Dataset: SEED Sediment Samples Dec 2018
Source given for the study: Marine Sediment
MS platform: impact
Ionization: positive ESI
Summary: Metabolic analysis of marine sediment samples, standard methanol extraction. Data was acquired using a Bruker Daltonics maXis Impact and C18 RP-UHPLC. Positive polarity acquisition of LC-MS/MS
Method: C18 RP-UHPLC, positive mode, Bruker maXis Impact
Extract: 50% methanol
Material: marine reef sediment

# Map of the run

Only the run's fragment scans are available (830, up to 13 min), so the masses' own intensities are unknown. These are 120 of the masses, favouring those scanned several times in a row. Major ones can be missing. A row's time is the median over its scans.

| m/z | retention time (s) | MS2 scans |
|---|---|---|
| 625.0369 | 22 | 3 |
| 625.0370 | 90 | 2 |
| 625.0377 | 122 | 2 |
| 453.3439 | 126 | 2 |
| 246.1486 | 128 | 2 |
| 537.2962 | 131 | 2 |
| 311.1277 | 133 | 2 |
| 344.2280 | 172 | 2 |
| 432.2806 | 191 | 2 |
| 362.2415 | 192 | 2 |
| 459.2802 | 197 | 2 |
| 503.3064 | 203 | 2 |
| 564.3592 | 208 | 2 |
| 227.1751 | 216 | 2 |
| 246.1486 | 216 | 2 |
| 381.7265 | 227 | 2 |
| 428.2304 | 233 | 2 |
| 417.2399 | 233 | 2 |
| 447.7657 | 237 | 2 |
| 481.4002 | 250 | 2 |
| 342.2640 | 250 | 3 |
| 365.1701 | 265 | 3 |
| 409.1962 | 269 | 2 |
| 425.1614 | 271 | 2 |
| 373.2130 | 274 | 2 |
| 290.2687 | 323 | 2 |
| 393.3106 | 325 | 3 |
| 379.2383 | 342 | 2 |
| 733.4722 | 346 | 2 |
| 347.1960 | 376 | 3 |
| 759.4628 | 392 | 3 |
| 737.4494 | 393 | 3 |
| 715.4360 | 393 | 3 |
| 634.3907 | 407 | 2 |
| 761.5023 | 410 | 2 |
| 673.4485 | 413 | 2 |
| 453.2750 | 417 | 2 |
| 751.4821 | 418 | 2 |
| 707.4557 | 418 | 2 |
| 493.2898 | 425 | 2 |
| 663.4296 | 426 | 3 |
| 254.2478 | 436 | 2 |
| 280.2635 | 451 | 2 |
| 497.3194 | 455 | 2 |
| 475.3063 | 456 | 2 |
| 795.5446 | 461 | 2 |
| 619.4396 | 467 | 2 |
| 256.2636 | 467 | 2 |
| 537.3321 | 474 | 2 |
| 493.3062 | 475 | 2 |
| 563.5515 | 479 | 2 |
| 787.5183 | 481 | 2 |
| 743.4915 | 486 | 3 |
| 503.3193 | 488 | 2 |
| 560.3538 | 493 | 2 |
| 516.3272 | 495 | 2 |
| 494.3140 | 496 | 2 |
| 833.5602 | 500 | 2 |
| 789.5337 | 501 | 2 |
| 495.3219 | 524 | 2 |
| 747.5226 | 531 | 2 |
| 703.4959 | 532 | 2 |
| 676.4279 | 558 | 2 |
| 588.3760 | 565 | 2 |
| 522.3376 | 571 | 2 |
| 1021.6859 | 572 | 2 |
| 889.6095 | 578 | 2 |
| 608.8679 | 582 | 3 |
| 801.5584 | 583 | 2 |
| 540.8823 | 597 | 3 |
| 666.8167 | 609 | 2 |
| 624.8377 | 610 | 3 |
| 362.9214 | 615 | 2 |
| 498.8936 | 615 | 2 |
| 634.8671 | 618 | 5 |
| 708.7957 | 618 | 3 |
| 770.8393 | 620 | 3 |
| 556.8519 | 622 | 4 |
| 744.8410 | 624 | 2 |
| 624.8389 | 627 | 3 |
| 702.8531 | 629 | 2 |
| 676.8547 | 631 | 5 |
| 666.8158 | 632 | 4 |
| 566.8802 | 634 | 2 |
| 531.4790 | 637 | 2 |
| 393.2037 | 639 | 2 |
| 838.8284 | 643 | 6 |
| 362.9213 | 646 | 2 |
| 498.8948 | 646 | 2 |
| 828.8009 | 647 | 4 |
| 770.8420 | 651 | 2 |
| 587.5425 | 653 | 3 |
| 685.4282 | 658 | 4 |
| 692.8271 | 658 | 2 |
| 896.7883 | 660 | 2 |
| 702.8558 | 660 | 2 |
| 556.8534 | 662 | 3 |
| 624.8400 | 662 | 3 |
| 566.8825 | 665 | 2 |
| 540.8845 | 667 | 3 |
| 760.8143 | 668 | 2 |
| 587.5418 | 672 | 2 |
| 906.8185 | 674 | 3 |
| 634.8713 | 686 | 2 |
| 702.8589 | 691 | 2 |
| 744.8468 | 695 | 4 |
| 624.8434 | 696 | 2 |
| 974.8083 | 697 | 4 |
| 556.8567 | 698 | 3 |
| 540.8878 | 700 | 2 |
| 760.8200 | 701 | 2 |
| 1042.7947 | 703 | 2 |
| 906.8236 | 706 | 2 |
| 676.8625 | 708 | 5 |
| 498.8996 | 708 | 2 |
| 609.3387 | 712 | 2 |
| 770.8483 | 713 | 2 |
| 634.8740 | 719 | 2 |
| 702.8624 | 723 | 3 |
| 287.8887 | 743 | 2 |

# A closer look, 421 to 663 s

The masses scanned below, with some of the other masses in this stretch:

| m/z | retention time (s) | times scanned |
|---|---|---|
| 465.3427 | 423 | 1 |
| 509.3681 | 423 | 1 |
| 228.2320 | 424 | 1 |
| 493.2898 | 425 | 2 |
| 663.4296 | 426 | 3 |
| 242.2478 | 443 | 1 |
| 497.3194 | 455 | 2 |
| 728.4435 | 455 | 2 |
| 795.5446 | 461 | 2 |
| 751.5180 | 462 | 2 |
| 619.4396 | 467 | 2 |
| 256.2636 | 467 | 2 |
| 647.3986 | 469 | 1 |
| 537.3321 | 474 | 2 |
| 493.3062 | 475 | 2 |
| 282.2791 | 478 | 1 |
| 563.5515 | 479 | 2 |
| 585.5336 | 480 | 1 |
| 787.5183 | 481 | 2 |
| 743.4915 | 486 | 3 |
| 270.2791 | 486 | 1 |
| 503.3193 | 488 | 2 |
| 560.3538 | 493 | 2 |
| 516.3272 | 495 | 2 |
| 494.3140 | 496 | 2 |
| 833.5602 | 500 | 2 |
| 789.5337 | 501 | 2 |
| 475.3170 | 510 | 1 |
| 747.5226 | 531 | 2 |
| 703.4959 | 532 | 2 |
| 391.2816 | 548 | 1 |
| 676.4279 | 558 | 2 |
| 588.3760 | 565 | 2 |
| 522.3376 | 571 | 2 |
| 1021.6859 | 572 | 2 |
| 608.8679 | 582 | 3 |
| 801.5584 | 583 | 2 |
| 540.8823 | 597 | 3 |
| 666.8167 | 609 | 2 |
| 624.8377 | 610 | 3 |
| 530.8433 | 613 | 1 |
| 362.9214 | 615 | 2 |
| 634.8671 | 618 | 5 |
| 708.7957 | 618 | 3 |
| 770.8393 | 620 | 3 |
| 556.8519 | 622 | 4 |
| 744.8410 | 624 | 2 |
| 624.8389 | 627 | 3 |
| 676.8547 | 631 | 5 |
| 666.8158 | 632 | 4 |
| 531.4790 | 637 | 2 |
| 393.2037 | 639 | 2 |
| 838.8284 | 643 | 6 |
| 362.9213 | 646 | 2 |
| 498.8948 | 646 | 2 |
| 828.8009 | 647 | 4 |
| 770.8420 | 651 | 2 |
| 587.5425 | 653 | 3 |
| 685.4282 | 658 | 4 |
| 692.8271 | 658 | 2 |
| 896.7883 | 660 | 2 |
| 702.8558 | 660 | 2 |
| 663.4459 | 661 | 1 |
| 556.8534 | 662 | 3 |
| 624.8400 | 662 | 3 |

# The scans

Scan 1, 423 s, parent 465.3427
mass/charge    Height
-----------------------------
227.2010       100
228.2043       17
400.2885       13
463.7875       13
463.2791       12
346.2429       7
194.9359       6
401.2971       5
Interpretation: Candidate ion formulas, none certain: C24H49O8+ 0.17.

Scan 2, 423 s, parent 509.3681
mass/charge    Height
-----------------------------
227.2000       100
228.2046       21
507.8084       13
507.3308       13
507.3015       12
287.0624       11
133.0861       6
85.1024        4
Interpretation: Ion C26H53O9+, likely [M+H]+ of C26H52O9; structure open. Estimated probability 0.71.
Annotated peaks: 133.0861 C6H13O3+; 227.2000 C14H27O2+
Ranked candidates for C26H52O9 [M+H]+: CCCCCCCCCCCC(=O)OCCOCCOCCOCCOCCOCCOCCO: 46%; none of these: 54%

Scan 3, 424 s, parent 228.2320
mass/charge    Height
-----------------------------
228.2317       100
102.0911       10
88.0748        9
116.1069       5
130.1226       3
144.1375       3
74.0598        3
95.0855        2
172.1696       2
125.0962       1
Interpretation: Ion C14H30NO+, likely [M+H]+ of C14H29NO; structure open. Estimated probability 0.98. Likely class: Fatty Acyls.
Annotated peaks: 74.0598 C3H8NO+; 88.0748 C4H10NO+; 95.0855 C7H11+; 102.0911 C5H12NO+; 116.1069 C6H14NO+; 125.0962 C8H13O+; 130.1226 C7H16NO+ loss of C7H14; 144.1375 C8H18NO+ loss of C6H12; 172.1696 C10H22NO+ loss of C4H8; 228.2317 C14H30NO+ precursor

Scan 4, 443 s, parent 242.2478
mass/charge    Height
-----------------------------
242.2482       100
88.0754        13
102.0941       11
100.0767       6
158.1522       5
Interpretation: Ion C15H32NO+, likely [M+H]+ of C15H31NO; structure open. Estimated probability 0.90.
Annotated peaks: 88.0754 C4H10NO+; 100.0767 C5H10NO+; 242.2482 C15H32NO+ precursor
Ranked candidates for C15H31NO [M+H]+: Pentadecanamide, CCCCCCCCCCCCCCC(N)=O: 40%; N-hexylnonanamide, CCCCCCCCC(=O)NCCCCCC: 10%; N-tridecylacetamide, CCCCCCCCCCCCCNC(C)=O: 8%; N-undecylbutanamide, CCCCCCCCCCCNC(=O)CCC: 4%; none of these: 38%

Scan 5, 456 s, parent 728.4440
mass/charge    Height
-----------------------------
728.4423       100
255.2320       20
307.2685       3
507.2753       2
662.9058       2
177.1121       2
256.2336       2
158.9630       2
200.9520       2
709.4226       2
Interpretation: No confident match or formula.

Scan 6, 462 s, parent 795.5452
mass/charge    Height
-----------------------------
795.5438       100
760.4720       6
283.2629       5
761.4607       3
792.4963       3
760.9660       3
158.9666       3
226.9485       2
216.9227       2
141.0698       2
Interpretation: Best ion formula, uncertain: C39H80NaO14+. Another ion of the same compound would help confirm this.

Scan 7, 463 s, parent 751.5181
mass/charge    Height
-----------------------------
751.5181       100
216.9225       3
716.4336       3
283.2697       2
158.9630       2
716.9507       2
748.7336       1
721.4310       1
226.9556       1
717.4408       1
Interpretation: Composition C37H76NaO13+; not identified further. Another ion of the same compound would help confirm this.

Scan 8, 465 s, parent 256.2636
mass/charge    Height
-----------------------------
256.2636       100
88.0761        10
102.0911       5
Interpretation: Ion C16H34NO+, likely [M+H]+ of C16H33NO; structure open. Estimated probability 0.95.
Annotated peaks: 88.0761 C4H10NO+; 102.0911 C5H12NO+; 256.2636 C16H34NO+ precursor
Ranked candidates for C16H33NO [M+H]+: Palmitamide, CCCCCCCCCCCCCCCC(N)=O: 46%; none of these: 54%

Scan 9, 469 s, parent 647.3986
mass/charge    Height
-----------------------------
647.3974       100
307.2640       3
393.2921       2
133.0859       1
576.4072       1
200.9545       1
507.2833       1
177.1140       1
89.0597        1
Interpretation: Low-mass fragments fit 133.0859 C6H13O3+, 89.0597 C4H9O2+. Possible markers: 133.0859 (polyethylene glycol unit), 89.0597 (polyethylene glycol unit).

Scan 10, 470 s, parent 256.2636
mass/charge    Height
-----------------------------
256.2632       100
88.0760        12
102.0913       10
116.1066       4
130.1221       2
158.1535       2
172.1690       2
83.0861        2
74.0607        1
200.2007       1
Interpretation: Formula C16H33NO, ion [M+H]+. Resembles Palmitamide (CCCCCCCCCCCCCCCC(N)=O) but not peak for peak; possibly an isomer. Shorthand FA 16:0 amide. Branching and double-bond position are not determined by this spectrum.
Annotated peaks: 74.0607 C3H8NO+; 83.0861 C6H11+; 88.0760 C4H10NO+; 102.0913 C5H12NO+; 116.1066 C6H14NO+; 130.1221 C7H16NO+; 158.1535 C9H20NO+ loss of C7H14; 172.1690 C10H22NO+ loss of C6H12; 256.2632 C16H34NO+ precursor

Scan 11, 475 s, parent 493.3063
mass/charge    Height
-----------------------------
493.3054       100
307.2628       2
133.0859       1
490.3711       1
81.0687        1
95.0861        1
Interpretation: Best ion formula, uncertain: C30H41N2O4+. This scan alone may not settle the call. Estimated probability 0.70.
Annotated peaks: 95.0861 C7H11+; 307.2628 C20H35O2+; 493.3054 C30H41N2O4+ precursor

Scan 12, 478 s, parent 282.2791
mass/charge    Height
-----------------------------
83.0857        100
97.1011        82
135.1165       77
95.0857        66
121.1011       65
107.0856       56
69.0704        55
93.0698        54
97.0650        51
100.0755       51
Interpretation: Composition C18H36NO+; not identified further. Estimated probability 1.00. Likely class: Fatty Acyls.
Annotated peaks: 69.0704 C5H9+; 83.0857 C6H11+; 93.0698 C7H9+; 95.0857 C7H11+; 97.0650 C6H9O+; 97.1011 C7H13+; 100.0755 C5H10NO+; 107.0856 C8H11+; 121.1011 C9H13+; 135.1165 C10H15+

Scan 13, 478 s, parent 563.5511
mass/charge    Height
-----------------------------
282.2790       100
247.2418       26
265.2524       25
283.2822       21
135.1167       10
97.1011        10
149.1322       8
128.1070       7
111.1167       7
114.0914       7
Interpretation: Composition C36H71N2O2+; not identified further. Estimated probability 1.00.
Annotated peaks: 97.1011 C7H13+; 111.1167 C8H15+; 114.0914 C6H12NO+; 128.1070 C7H14NO+; 135.1167 C10H15+; 149.1322 C11H17+; 247.2418 C18H31+; 265.2524 C18H33O+; 282.2790 C18H36NO+

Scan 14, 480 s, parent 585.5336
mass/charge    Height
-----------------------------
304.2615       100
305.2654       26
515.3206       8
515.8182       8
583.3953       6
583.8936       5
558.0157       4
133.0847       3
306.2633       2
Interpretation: Composition C36H70N2NaO2+; not identified further. Another ion of the same compound would help confirm this. Estimated probability 0.98.
Annotated peaks: 304.2615 C18H35NNaO+

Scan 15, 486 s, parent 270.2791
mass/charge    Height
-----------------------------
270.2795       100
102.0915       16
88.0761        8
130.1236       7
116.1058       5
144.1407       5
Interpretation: Ion C17H36NO+, likely [M+H]+ of C17H35NO; structure open. This scan alone may not settle the call. Estimated probability 0.83.
Annotated peaks: 88.0761 C4H10NO+; 102.0915 C5H12NO+; 130.1236 C7H16NO+; 270.2795 C17H36NO+ precursor
Ranked candidates for C17H35NO [M+H]+: Capsi-amide, CC(=O)NCCCCCCCCCCCCC(C)C: 25%; N-dodecylpentanamide, CCCCCCCCCCCCNC(=O)CCCC: 13%; N-Methyl hexadecanamide, CCCCCCCCCCCCCCCC(=O)NC: 4%; none of these: 58%

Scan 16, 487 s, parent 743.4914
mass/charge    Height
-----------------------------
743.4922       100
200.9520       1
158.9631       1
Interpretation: [M+Na]+ of C38H72O12; a weak lead is CCCCCC=CCC=CCCCCCCCC(=O)OCCOCCOCCOCCOCCOCCOCCOCCOCCOCCO or something close to it. Another ion of the same compound would help confirm this. Estimated probability 0.51.

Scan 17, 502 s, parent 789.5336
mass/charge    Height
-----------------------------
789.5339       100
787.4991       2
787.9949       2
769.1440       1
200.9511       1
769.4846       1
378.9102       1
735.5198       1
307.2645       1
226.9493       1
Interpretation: Best ion formula, uncertain: C40H78NaO13+. Another ion of the same compound would help confirm this.

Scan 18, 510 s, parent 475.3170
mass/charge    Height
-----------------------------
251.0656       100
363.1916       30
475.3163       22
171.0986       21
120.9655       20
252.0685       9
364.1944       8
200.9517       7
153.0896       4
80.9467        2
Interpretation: Ion C23H49NaO6P+, likely [M+Na]+ of C23H49O6P; structure open. Estimated probability 0.79. Likely class: Organic phosphoric acids and derivatives.
Annotated peaks: 153.0896 C7H14NaO2+; 171.0986 C7H16NaO3+; 251.0656 C7H17NaO6P+; 363.1916 C15H33NaO6P+; 475.3163 C23H49NaO6P+ precursor

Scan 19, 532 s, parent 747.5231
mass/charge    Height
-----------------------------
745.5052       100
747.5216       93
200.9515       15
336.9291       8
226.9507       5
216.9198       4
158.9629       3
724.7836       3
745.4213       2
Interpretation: Best ion formula, uncertain: C38H76NaO12+. This scan alone may not settle the call.

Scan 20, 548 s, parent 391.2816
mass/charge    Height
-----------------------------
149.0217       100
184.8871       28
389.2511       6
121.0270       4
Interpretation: Best ion formula, uncertain: C22H40NaO4+. Estimated probability 0.71.
Annotated peaks: 149.0217 C6H6NaO3+

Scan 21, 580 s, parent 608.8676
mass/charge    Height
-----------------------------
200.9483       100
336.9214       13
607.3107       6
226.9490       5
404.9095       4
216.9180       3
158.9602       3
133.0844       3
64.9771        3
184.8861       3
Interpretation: Likely inorganic or metal-containing ion. Estimated probability 0.80.

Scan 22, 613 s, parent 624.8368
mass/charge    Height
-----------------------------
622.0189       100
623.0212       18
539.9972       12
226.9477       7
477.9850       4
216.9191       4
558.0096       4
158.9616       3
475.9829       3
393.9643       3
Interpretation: Likely inorganic or metal-containing ion. This scan alone may not settle the call. Estimated probability 0.78.

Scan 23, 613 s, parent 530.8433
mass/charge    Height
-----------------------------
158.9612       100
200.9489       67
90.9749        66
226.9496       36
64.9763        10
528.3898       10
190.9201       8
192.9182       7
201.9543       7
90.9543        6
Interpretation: Reads as salt cluster ion (C5H9O12Cl2Na7K+). Estimated probability 0.85.

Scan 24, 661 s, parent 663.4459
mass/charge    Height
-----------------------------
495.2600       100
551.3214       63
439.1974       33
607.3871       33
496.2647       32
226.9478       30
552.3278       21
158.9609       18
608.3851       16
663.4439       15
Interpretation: Candidate ion formulas, none certain: C38H63O9+ 0.37.

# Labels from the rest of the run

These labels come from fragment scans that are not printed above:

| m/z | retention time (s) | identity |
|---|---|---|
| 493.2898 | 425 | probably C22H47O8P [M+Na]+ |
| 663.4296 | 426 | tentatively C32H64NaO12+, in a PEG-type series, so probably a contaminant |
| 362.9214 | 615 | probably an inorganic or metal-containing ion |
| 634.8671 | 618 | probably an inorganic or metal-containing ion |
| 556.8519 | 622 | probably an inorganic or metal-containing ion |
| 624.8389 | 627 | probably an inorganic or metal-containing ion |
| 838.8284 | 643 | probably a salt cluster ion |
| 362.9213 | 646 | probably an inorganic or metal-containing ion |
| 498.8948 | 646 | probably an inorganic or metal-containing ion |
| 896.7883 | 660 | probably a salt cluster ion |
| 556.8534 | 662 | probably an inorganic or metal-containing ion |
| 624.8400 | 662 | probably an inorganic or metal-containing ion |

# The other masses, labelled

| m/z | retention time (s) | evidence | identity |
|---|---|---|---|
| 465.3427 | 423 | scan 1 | unassigned |
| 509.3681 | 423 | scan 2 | probably C26H52O9 [M+H]+ |
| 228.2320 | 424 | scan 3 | probably C14H29NO [M+H]+ |
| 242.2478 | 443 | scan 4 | probably C15H31NO [M+H]+ |
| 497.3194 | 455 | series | probably a PEG-type polymer or detergent, in a series 44.026 Da apart in neutral mass |
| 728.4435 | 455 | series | probably a PEG-type polymer or detergent, in a series 44.026 Da apart in neutral mass |
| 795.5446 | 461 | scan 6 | tentatively C39H80NaO14+ |
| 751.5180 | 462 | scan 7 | probably C37H76NaO13+ |
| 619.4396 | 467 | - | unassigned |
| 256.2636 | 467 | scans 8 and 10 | tentatively Palmitamide or an isomer, C16H33NO [M+H]+, usually a lab contaminant |
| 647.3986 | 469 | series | probably a PEG-type polymer or detergent, in a series 44.026 Da apart in neutral mass |
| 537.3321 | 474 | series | probably a PEG-type polymer or detergent, in a series 44.026 Da apart in neutral mass |
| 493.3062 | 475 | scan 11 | tentatively C30H41N2O4+ |
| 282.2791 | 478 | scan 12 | C18H36NO+ |
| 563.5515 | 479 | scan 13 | C36H71N2O2+ |
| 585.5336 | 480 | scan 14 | probably C36H70N2NaO2+ |
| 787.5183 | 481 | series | probably a PEG-type polymer or detergent, in a series 44.026 Da apart in neutral mass |
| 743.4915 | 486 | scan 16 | tentatively CCCCCC=CCC=CCCCCCCCC(=O)OCCOCCOCCOCCOCCOCCOCCOCCOCCOCCO or an isomer, C38H72O12 [M+Na]+, usually a lab contaminant |
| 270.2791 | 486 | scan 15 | probably C17H35NO [M+H]+ |
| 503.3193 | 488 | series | probably a PEG-type polymer or detergent, in a series 44.026 Da apart in neutral mass |
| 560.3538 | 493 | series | probably a PEG-type polymer or detergent, in a series 44.026 Da apart in neutral mass |
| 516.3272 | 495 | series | probably a PEG-type polymer or detergent, in a series 44.026 Da apart in neutral mass |
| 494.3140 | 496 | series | probably a PEG-type polymer or detergent, in a series 44.026 Da apart in neutral mass |
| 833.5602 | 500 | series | probably a PEG-type polymer or detergent, in a series 44.026 Da apart in neutral mass |
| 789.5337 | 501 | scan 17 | tentatively C40H78NaO13+, in a PEG-type series, so probably a contaminant |
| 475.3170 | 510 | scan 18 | probably C23H49O6P [M+Na]+ |
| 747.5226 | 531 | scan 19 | tentatively C38H76NaO12+ |
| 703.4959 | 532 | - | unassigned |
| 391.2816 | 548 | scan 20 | tentatively C22H40NaO4+ |
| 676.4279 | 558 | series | probably a PEG-type polymer or detergent, in a series 44.026 Da apart in neutral mass |
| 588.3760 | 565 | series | probably a PEG-type polymer or detergent, in a series 44.026 Da apart in neutral mass |
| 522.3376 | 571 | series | probably a PEG-type polymer or detergent, in a series 44.026 Da apart in neutral mass |
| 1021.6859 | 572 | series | probably a PEG-type polymer or detergent, in a series 44.026 Da apart in neutral mass |
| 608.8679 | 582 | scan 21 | probably an inorganic or metal-containing ion |
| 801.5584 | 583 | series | probably a PEG-type polymer or detergent, in a series 44.026 Da apart in neutral mass |
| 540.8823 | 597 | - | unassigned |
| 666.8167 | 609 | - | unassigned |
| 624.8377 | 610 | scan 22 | probably an inorganic or metal-containing ion |
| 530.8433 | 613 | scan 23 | probably a salt cluster ion |
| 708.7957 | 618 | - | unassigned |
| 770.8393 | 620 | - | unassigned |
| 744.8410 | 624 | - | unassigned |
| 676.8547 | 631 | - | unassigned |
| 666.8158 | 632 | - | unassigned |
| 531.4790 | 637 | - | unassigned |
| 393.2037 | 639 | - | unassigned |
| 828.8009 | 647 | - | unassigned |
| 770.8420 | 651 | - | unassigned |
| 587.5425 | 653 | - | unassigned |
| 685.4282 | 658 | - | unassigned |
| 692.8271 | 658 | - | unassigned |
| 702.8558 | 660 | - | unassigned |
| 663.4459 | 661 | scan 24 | unassigned |